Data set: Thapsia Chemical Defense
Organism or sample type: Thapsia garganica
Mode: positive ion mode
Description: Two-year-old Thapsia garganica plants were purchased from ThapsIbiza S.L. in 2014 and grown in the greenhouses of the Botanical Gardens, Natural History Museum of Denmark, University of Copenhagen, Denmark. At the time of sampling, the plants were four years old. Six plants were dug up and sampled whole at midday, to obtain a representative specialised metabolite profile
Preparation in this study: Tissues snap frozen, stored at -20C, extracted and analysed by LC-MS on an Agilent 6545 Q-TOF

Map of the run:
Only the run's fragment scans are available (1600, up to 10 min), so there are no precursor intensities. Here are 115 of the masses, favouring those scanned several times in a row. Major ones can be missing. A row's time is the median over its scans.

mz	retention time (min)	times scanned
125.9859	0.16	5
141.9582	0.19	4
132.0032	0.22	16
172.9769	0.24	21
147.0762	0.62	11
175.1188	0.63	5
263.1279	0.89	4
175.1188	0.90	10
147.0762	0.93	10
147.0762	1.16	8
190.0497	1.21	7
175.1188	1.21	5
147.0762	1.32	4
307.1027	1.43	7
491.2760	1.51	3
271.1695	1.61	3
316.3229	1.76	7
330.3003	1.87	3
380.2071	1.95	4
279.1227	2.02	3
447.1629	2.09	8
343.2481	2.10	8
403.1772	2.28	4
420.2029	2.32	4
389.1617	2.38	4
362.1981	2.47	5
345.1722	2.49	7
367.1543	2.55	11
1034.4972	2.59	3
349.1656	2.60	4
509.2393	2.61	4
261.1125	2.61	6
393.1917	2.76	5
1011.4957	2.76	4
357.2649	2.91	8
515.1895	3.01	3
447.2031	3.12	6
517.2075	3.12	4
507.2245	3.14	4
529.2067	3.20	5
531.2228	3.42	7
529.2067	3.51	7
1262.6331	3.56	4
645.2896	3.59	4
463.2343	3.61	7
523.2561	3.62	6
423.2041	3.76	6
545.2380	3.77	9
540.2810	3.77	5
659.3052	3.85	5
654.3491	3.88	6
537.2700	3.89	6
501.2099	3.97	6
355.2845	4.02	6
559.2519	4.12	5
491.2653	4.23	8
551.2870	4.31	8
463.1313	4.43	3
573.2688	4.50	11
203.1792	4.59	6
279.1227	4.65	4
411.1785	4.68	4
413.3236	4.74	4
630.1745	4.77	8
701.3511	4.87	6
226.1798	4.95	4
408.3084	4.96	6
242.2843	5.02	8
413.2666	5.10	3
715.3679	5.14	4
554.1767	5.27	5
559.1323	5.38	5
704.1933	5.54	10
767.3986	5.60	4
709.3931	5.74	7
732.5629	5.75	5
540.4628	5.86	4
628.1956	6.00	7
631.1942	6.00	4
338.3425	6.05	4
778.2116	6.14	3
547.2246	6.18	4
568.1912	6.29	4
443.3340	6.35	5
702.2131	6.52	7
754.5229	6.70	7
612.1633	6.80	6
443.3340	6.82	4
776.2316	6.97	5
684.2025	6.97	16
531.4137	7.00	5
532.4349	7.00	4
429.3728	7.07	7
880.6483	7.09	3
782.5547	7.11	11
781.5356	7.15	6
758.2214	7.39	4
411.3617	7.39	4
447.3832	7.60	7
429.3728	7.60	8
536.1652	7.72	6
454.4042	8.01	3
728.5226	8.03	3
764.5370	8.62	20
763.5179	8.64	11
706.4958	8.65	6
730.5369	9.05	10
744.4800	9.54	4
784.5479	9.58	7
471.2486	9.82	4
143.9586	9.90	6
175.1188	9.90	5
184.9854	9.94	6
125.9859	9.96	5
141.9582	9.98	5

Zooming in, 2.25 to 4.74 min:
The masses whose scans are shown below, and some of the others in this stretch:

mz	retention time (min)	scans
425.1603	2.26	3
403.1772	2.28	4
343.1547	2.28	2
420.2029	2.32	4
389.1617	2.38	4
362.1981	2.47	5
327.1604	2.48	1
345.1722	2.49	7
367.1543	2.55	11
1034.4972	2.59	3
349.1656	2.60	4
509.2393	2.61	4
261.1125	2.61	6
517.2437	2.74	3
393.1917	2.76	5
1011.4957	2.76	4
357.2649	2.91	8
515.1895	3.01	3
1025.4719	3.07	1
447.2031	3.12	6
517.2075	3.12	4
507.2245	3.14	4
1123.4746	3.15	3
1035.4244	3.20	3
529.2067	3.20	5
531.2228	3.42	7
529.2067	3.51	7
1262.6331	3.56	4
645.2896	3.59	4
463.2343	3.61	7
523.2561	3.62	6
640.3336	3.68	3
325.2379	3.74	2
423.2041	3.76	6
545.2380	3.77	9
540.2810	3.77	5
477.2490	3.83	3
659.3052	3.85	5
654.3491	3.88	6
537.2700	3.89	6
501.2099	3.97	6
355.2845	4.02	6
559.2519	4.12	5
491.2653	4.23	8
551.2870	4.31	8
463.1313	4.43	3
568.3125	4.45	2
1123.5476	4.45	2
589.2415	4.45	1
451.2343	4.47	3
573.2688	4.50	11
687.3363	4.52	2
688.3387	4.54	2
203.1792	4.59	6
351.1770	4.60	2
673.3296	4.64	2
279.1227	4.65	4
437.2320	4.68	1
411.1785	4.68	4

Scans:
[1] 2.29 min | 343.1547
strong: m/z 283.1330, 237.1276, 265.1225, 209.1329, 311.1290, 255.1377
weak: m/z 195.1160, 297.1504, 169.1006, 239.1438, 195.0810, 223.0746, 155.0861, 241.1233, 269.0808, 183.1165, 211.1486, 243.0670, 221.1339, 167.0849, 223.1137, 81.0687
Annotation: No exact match. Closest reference: Gibberellic acid, C=C1CC23CC1(O)CCC2C12C=CC(O)C(C)(C(=O)O1)C2C3C(=O)O ([M+H-H2O]+ 329.1384), shifted by +14.0157 (+CH2). That gives C20H23O5+. The formula is firmer than the structure.
Peaks: 283.1330 = C18H19O3+ loss of C2H4O2 | 265.1225 = C18H17O2+ loss of C2H6O3 | 255.1377 = C17H19O2+ loss of C3H4O3 | 239.1438 = C17H19O+ | 237.1276 = C17H17O+ | 211.1486 = C16H19+ | 209.1329 = C16H17+ | 195.1160 = C15H15+ | 195.0810 = C14H11O+ | 183.1165 = C14H15+ | 169.1006 = C13H13+ | 167.0849 = C13H11+

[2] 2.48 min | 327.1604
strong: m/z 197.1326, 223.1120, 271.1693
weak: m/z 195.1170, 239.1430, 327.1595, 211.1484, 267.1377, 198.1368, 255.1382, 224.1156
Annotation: Best ion formula, uncertain: C20H23O4+. Estimated probability 0.87.
Peaks: 327.1595 = C20H23O4+ precursor | 271.1693 = C18H23O2+ loss of C2O2 | 267.1377 = C18H19O2+ loss of C2H4O2 | 255.1382 = C17H19O2+ loss of C3H4O2 | 239.1430 = C17H19O+ loss of C3H4O3 | 223.1120 = C16H15O+ | 211.1484 = C16H19+ | 197.1326 = C15H17+ | 195.1170 = C15H15+

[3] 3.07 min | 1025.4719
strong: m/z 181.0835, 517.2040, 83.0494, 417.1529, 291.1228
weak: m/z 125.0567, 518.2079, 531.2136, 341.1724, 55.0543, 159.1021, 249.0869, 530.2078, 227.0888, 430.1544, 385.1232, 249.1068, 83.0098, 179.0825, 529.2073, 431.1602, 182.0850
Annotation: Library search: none. No formula scored well. Fragments with one fitting formula: 83.0494 C5H7O+, 55.0543 C4H7+.

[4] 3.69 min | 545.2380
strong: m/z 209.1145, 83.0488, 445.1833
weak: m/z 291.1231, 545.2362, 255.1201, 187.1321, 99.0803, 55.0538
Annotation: [M+Na]+ of C27H38O10, probably Neohelmanthicin C, CC=C(C)C(=O)OC(c1cc(OC)c2c(c1)OCO2)C(C)OC(=O)C(C)(O)C(C)OC(=O)CCCCC. Estimated probability 0.73. Class: Benzodioxoles.
Peaks: 545.2362 = C27H38NaO10+ precursor | 291.1231 = C16H19O5+ (*C(C)C(OC(=O)C(C)=CC)c1cc(OC)c2c(c1)OCO2) | 209.1145 = C10H18NaO3+ | 187.1321 = C10H19O3+ (*C(C)(O)C(C)OC(=O)CCCCC) | 83.0488 = C5H7O+ (*C(=O)C(C)=CC)
Chance of each structure for C27H38O10 [M+Na]+: Neohelmanthicin C, CC=C(C)C(=O)OC(c1cc(OC)c2c(c1)OCO2)C(C)OC(=O)C(C)(O)C(C)OC(=O)CCCCC (0.73) | not listed (0.27)

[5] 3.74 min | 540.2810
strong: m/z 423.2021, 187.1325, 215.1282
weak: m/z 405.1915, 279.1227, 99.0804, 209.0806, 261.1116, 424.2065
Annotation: Appears at about the same time as scan 4, and the two masses fit one molecule, C27H38O10, as [M+Na]+ there and [M+NH4]+ here. The ion is then C27H42NO10+.
Peaks: 279.1227 = C15H19O5+ | 215.1282 = C11H19O4+ | 209.0806 = C11H13O4+ | 187.1325 = C10H19O3+ | 99.0804 = C6H11O+

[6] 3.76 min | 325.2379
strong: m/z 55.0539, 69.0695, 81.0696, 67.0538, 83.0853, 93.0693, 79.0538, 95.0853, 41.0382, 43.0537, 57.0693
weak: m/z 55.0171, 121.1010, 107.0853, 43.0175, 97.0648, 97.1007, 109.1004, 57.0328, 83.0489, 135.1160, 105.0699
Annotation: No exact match. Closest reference: MG 16:1 ([M+H-H2O]+ 311.2581), shifted by +13.9793 (+O -H2). That gives C19H33O4+. Probably CH2 oxidized to a carbonyl; the site is not known. The link is tentative.
Peaks: 135.1160 = C10H15+ | 121.1010 = C9H13+ | 109.1004 = C8H13+ | 107.0853 = C8H11+ | 97.1007 = C7H13+ | 97.0648 = C6H9O+ | 95.0853 = C7H11+ | 93.0693 = C7H9+ | 83.0853 = C6H11+ | 83.0489 = C5H7O+ | 81.0696 = C6H9+ | 79.0538 = C6H7+ | 69.0695 = C5H9+ | 67.0538 = C5H7+ | 57.0693 = C4H9+ | 57.0328 = C3H5O+ | 55.0539 = C4H7+

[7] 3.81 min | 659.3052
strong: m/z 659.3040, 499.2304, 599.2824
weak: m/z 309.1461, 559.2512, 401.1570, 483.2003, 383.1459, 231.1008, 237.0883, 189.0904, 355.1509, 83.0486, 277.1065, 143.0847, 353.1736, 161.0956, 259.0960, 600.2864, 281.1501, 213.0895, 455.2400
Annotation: C33H48NaO12+; most likely C33H48O12 as [M+Na]+. No structure assigned. Estimated probability 0.96. Class: Carboxylic acids and derivatives.
Peaks: 659.3040 = C33H48NaO12+ precursor | 483.2003 = C25H32NaO8+ | 353.1736 = C22H25O4+ | 281.1501 = C17H22NaO2+ | 277.1065 = C15H17O5+ | 259.0960 = C15H15O4+ | 237.0883 = C14H14NaO2+ | 231.1008 = C14H15O3+ | 213.0895 = C14H13O2+ | 189.0904 = C12H13O2+ | 161.0956 = C11H13O+ | 143.0847 = C11H11+ | 83.0486 = C5H7O+
Chance of each structure for C33H48O12 [M+Na]+: CC=C(C)C(=O)OC1C(C)=C2C(C1OC(=O)CCCCCCC)C(C)(OC(C)=O)CC(OC(=O)CC)C1(O)C2OC(=O)C1(C)O (0.07) | CC=C(C)C(=O)OC1C(C)=C2C(C1OC(=O)CCCCC)C(C)(OC(C)=O)CC(OC(=O)C(C)CC)C1(O)C2OC(=O)C1(C)O (in silico) (0.07) | CC=C(C)C(=O)OC1C(C)=C2C(C1OC(=O)CCCCC)C(C)(OC(C)=O)CC(OC(=O)CCC)C1(O)C2OC2OCOC21C (0.04) | not listed (0.82)

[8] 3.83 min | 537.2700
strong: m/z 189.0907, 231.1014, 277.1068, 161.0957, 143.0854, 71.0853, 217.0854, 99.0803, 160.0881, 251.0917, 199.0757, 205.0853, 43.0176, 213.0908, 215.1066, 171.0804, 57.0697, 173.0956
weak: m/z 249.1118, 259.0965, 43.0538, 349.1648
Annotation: C28H41O10+; most likely C28H40O10 as [M+H]+. No structure assigned. Estimated probability 0.90.
Peaks: 349.1648 = C19H25O6+ | 277.1068 = C15H17O5+ | 259.0965 = C15H15O4+ | 251.0917 = C13H15O5+ | 249.1118 = C14H17O4+ | 231.1014 = C14H15O3+ | 217.0854 = C13H13O3+ | 215.1066 = C14H15O2+ | 213.0908 = C14H13O2+ | 205.0853 = C12H13O3+ | 199.0757 = C13H11O2+ | 189.0907 = C12H13O2+ | 173.0956 = C12H13O+ | 171.0804 = C12H11O+ | 161.0957 = C11H13O+ | 160.0881 = C11H12O+• | 143.0854 = C11H11+ | 99.0803 = C6H11O+ | 71.0853 = C5H11+ | 57.0697 = C4H9+ | 43.0538 = C3H7+ | 43.0176 = C2H3O+

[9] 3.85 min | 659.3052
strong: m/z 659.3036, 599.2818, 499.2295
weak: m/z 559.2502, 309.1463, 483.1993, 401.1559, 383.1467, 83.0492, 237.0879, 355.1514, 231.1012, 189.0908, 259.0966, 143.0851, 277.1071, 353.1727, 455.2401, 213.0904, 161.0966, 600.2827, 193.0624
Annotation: C33H48NaO12+; most likely C33H48O12 as [M+Na]+. No structure assigned. Estimated probability 0.96. Class: Carboxylic acids and derivatives.
Peaks: 659.3036 = C33H48NaO12+ precursor | 599.2818 = C31H44NaO10+ loss of C2H4O2 | 483.1993 = C25H32NaO8+ | 277.1071 = C15H17O5+ | 259.0966 = C15H15O4+ | 237.0879 = C14H14NaO2+ | 231.1012 = C14H15O3+ | 213.0904 = C14H13O2+ | 193.0624 = C12H10NaO+ | 189.0908 = C12H13O2+ | 161.0966 = C11H13O+ | 143.0851 = C11H11+ | 83.0492 = C5H7O+
Chance of each structure for C33H48O12 [M+Na]+: CC=C(C)C(=O)OC1C(C)=C2C(C1OC(=O)CCCCCCC)C(C)(OC(C)=O)CC(OC(=O)CC)C1(O)C2OC(=O)C1(C)O (0.07) | CC=C(C)C(=O)OC1C(C)=C2C(C1OC(=O)CCCCC)C(C)(OC(C)=O)CC(OC(=O)C(C)CC)C1(O)C2OC(=O)C1(C)O (in silico) (0.07) | CC=C(C)C(=O)OC1C(C)=C2C(C1OC(=O)CCCCC)C(C)(OC(C)=O)CC(OC(=O)CCC)C1(O)C2OC2OCOC21C (0.04) | not listed (0.82)

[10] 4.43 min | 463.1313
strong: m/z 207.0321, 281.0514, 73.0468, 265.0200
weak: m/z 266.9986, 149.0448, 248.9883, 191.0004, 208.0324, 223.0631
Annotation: Likely siloxane background ion. Estimated probability 0.95.

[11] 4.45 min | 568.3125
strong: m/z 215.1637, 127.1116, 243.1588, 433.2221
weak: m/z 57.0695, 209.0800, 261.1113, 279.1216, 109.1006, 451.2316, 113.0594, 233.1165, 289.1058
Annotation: C29H46NO10+; most likely C29H42O10 as [M+NH4]+. No structure assigned. Estimated probability 0.78.
Peaks: 451.2316 = C24H35O8+ | 433.2221 = C24H33O7+ | 279.1216 = C15H19O5+ | 261.1113 = C15H17O4+ | 243.1588 = C13H23O4+ | 215.1637 = C12H23O3+ | 209.0800 = C11H13O4+ | 127.1116 = C8H15O+ | 109.1006 = C8H13+ | 57.0695 = C4H9+
Chance of each structure for C29H42O10 [M+NH4]+: Neohelmanthicin B, CC=C(C)C(=O)OC(c1cc(OC)c2c(c1)OCO2)C(C)OC(=O)C(C)(O)C(C)OC(=O)CCCCCCC (0.43) | not listed (0.57)

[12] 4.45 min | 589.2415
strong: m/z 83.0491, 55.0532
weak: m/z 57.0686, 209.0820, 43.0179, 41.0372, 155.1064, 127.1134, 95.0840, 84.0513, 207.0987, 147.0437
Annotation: Elutes with scan 11, and together they fit one molecule, C29H42O10, as [M+NH4]+ there and [M+K]+ here. So this ion is probably C29H42KO10+.
Peaks: 155.1064 = C9H15O2+ | 83.0491 = C5H7O+ | 57.0686 = C4H9+ | 55.0532 = C4H7+ | 43.0179 = C2H3O+

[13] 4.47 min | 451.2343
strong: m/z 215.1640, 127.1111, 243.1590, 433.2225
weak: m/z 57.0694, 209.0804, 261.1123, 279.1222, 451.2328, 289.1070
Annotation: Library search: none. Formula candidates: C24H35O8+, score 0.54; C25H31N4O4+, score 0.40. Top candidate: [M+H]+ of C24H34O8. If C24H35O8+: fragments: 433.2225 C24H33O7+, 279.1222 C15H19O5+, 261.1123 C15H17O4+, 243.1590 C13H23O4+, 215.1640 C12H23O3+, 209.0804 C11H13O4+, 127.1111 C8H15O+, 57.0694 C4H9+. Precursor loses H2O to 433.2225.

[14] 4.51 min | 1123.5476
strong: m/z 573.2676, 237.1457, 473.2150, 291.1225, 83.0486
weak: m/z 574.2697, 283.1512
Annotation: Appears at about the same time as scan 11, and the two masses fit one molecule, C29H42O10, as [M+NH4]+ there and [2M+Na]+ here. That would make the ion C58H84NaO20+.
Peaks: 291.1225 = C16H19O5+ | 237.1457 = C12H22NaO3+ | 83.0486 = C5H7O+

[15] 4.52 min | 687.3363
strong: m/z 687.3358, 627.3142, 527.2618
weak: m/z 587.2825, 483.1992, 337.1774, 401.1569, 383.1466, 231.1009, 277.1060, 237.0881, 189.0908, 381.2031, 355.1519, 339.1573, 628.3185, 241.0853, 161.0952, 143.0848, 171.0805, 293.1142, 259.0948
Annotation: Tentatively CC=C(C)C(=O)OC1C(C)=C2C(C1OC(=O)CCCCCCC)C(C)(OC(C)=O)CC(OC(=O)C(C)CC)C1(O)C2OC(=O)C1(C)O or a related isomer (C35H52O12, [M+Na]+). Estimated probability 0.51. Class: Carboxylic acids and derivatives.
Peaks: 687.3358 = C35H52NaO12+ precursor | 483.1992 = C25H32NaO8+ | 293.1142 = C17H18NaO3+ | 277.1060 = C15H17O5+ | 241.0853 = C15H13O3+ | 237.0881 = C14H14NaO2+ | 231.1009 = C14H15O3+ | 189.0908 = C12H13O2+ | 171.0805 = C12H11O+ | 161.0952 = C11H13O+ | 143.0848 = C11H11+
Chance of each structure for C35H52O12 [M+Na]+: CC=C(C)C(=O)OC1C(C)=C2C(C1OC(=O)CCCCCCC)C(C)(OC(C)=O)CC(OC(=O)C(C)CC)C1(O)C2OC(=O)C1(C)O (0.22) | CC=C(C)C(=O)OC1C(C)=C2C(C1OC(=O)CCCC(C)CC)C(C)(OC(C)=O)CC(OC(=O)C(C)CC)C1(O)C2OC(=O)C1(C)O (0.07) | CC=C(C)C(=O)OC1C(C)=C2C(C1OC(=O)CCCCC(C)C)C(C)(OC(C)=O)CC(OC(=O)C(C)CC)C1(O)C2OC(=O)C1(C)O (0.03) | not listed (0.68)

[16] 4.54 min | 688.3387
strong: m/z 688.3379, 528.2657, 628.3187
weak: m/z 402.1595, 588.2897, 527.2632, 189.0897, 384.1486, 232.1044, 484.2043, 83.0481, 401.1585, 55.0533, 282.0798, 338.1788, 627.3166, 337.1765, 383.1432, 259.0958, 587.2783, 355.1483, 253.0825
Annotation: C35H52NaO12+; most likely C35H52O12 as [M+Na]+. No structure assigned. Estimated probability 0.88. Class: Carboxylic acids and derivatives. What was isolated is the M+1 isotope of that ion.

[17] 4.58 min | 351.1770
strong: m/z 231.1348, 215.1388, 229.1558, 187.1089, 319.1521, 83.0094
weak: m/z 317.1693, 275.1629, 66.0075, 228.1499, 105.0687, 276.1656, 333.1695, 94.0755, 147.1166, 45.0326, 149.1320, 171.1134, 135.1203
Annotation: C17H28NaO6+; most likely C17H28O6 as [M+Na]+. No structure assigned. Estimated probability 0.73.
Peaks: 319.1521 = C16H24NaO5+ loss of CH4O | 275.1629 = C17H23O3+ | 231.1348 = C13H20NaO2+ | 229.1558 = C14H22NaO+ | 228.1499 = C16H20O+• | 215.1388 = C13H20NaO+ | 187.1089 = C11H16NaO+ | 149.1320 = C11H17+ | 147.1166 = C11H15+ | 105.0687 = C8H9+ | 83.0094 = C2H4NaO2+ | 45.0326 = C2H5O+

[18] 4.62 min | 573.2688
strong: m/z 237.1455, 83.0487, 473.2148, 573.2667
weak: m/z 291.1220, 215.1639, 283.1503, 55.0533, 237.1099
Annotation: Comes out with scan 11, and together they fit one molecule, C29H42O10, as [M+NH4]+ there and [M+Na]+ here. [M+Na]+ of C29H42O10, probably Neohelmanthicin B, CC=C(C)C(=O)OC(c1cc(OC)c2c(c1)OCO2)C(C)OC(=O)C(C)(O)C(C)OC(=O)CCCCCCC. Estimated probability 0.71. Class: Benzodioxoles.
Peaks: 573.2667 = C29H42NaO10+ precursor | 291.1220 = C16H19O5+ (*C(C)C(OC(=O)C(C)=CC)c1cc(OC)c2c(c1)OCO2) | 283.1503 = C13H24NaO5+ | 237.1455 = C12H22NaO3+ | 215.1639 = C12H23O3+ (*C(C)(O)C(C)OC(=O)CCCCCCC) | 83.0487 = C5H7O+ (*C(=O)C(C)=CC)
Chance of each structure for C29H42O10 [M+Na]+: Neohelmanthicin B, CC=C(C)C(=O)OC(c1cc(OC)c2c(c1)OCO2)C(C)OC(=O)C(C)(O)C(C)OC(=O)CCCCCCC (0.71) | not listed (0.29)

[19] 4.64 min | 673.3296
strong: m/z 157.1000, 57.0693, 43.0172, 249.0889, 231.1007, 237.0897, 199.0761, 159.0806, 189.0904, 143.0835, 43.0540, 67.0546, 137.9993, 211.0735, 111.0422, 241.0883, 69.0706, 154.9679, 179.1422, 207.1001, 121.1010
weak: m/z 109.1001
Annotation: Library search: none. No formula scored well. Fragments with one fitting formula: 157.1000 C12H13+, 121.1010 C9H13+, 109.1001 C8H13+, 69.0706 C5H9+, 67.0546 C5H7+, 57.0693 C4H9+, 43.0540 C3H7+, 43.0172 C2H3O+.

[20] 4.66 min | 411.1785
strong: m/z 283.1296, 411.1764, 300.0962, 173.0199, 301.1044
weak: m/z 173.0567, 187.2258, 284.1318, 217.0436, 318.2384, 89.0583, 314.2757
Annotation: C22H28NaO6+; most likely C22H28O6 as [M+Na]+. No structure assigned. Estimated probability 0.75.
Peaks: 411.1764 = C22H28NaO6+ precursor | 300.0962 = C15H17NaO5+• | 283.1296 = C16H20NaO3+ | 173.0567 = C9H10NaO2+ | 173.0199 = C8H6NaO3+

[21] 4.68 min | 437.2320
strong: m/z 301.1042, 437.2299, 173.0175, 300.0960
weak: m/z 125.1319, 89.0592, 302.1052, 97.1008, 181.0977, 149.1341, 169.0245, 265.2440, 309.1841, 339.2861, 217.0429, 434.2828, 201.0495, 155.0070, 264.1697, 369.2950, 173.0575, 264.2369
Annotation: Best ion formula, uncertain: C25H34NaO5+. A better scan would help confirm this. Estimated probability 0.65.
Peaks: 437.2299 = C25H34NaO5+ precursor | 309.1841 = C21H25O2+ | 300.0960 = C15H17NaO5+• | 173.0575 = C9H10NaO2+ | 169.0245 = C9H6NaO2+ | 125.1319 = C9H17+ | 97.1008 = C7H13+

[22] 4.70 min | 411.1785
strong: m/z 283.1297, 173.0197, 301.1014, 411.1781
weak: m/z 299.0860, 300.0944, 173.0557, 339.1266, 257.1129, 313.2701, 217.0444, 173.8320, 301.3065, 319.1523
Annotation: C22H28NaO6+; most likely C22H28O6 as [M+Na]+. No structure assigned. Estimated probability 0.74.
Peaks: 411.1781 = C22H28NaO6+ precursor | 300.0944 = C15H17NaO5+• | 283.1297 = C16H20NaO3+ | 257.1129 = C14H18NaO3+ | 173.0557 = C9H10NaO2+ | 173.0197 = C8H6NaO3+

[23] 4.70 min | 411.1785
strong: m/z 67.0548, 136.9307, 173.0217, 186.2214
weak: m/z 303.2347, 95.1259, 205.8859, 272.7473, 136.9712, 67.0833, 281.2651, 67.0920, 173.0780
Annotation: Best ion formula, uncertain: C22H28NaO6+. Some main peaks are unassigned, so the spectrum may be mixed.

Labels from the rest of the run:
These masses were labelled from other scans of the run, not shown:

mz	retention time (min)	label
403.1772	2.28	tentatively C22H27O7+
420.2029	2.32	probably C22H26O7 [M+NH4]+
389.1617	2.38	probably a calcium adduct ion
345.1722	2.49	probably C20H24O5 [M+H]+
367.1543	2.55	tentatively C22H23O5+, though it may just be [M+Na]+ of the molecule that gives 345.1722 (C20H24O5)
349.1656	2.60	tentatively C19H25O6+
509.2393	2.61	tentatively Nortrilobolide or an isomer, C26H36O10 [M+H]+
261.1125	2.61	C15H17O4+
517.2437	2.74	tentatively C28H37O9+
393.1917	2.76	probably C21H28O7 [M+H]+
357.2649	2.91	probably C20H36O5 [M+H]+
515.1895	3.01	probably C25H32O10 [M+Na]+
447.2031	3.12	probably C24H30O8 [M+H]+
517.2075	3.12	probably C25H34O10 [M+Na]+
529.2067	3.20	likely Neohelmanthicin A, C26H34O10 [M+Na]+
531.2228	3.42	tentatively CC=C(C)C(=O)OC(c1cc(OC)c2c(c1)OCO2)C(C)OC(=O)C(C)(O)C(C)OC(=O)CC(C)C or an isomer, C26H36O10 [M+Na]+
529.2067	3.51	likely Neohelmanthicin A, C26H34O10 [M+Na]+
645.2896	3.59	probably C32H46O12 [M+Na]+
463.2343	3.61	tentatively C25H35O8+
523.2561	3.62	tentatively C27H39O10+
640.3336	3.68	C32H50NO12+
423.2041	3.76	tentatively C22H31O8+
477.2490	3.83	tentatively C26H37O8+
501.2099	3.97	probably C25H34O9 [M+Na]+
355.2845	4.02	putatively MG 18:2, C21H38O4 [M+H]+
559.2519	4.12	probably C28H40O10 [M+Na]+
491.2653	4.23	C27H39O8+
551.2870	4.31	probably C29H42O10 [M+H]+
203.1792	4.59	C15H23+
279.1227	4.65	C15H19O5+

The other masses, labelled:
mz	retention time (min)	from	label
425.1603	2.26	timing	probably [M+Na]+ of the molecule that gives 420.2029 (C22H26O7)
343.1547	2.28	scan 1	C20H23O5+
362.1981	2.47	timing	probably [M+NH4]+ of the molecule that gives 345.1722 (C20H24O5)
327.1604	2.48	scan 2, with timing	probably [M+H-H2O]+ of the molecule that gives 345.1722 (C20H24O5)
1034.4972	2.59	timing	probably [2M+NH4]+ of the molecule that gives 509.2393 (tentatively Nortrilobolide or an isomer)
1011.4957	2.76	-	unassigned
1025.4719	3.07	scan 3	unassigned
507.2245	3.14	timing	probably [M+H]+ of the molecule that gives 529.2067 (likely Neohelmanthicin A)
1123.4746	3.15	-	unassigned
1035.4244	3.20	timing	probably [2M+Na]+ of the molecule that gives 529.2067 (likely Neohelmanthicin A)
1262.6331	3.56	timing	probably [2M+NH4]+ of the molecule that gives 645.2896 (C32H46O12)
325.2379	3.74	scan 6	C19H33O4+
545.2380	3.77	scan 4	likely Neohelmanthicin C, C27H38O10 [M+Na]+
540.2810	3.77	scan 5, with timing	probably [M+NH4]+ of the molecule that gives 545.2380 (likely Neohelmanthicin C)
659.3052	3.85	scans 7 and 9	probably C33H48O12 [M+Na]+
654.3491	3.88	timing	probably [M+NH4]+ of the molecule that gives 659.3052 (C33H48O12)
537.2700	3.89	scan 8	probably C28H40O10 [M+H]+
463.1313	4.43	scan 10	probably a siloxane background ion
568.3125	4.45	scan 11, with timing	probably [M+NH4]+ of the molecule that gives 573.2688 (likely Neohelmanthicin B)
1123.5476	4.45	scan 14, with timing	probably [2M+Na]+ of the molecule that gives 573.2688 (likely Neohelmanthicin B)
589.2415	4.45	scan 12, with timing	probably [M+K]+ of the molecule that gives 573.2688 (likely Neohelmanthicin B)
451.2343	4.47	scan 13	unassigned
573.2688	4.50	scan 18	likely Neohelmanthicin B, C29H42O10 [M+Na]+
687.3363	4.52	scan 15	tentatively CC=C(C)C(=O)OC1C(C)=C2C(C1OC(=O)CCCCCCC)C(C)(OC(C)=O)CC(OC(=O)C(C)CC)C1(O)C2OC(=O)C1(C)O or an isomer, C35H52O12 [M+Na]+
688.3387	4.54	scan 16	perhaps an isotope peak of C35H52NaO12+
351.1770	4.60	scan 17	probably C17H28O6 [M+Na]+
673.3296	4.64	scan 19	unassigned
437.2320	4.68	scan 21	tentatively C25H34NaO5+
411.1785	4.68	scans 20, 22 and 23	probably C22H28O6 [M+Na]+

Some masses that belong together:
- At 2.32 min, 2 masses probably come from one molecule, C22H26O7: 420.2029 [M+NH4]+ and 425.1603 [M+Na]+.
- At 2.49 min, 3 masses probably come from one molecule, C20H24O5: 345.1722 [M+H]+, 362.1981 [M+NH4]+ and 327.1604 [M+H-H2O]+.
- At 2.61 min, 2 masses probably come from one molecule, tentatively Nortrilobolide or an isomer (C26H36O10): 509.2393 [M+H]+ and 1034.4972 [2M+NH4]+.
- At 3.20 min, 3 masses probably come from one molecule, likely Neohelmanthicin A (C26H34O10): 529.2067 [M+Na]+, 507.2245 [M+H]+ and 1035.4244 [2M+Na]+.
- At 3.59 min, 2 masses probably come from one molecule, C32H46O12: 645.2896 [M+Na]+ and 1262.6331 [2M+NH4]+.
- At 3.77 min, 2 masses probably come from one molecule, likely Neohelmanthicin C (C27H38O10): 545.2380 [M+Na]+ and 540.2810 [M+NH4]+.
- At 3.85 min, 2 masses probably come from one molecule, C33H48O12: 659.3052 [M+Na]+ and 654.3491 [M+NH4]+.
- At 4.50 min, 4 masses probably come from one molecule, likely Neohelmanthicin B (C29H42O10): 573.2688 [M+Na]+, 568.3125 [M+NH4]+, 589.2415 [M+K]+ and 1123.5476 [2M+Na]+.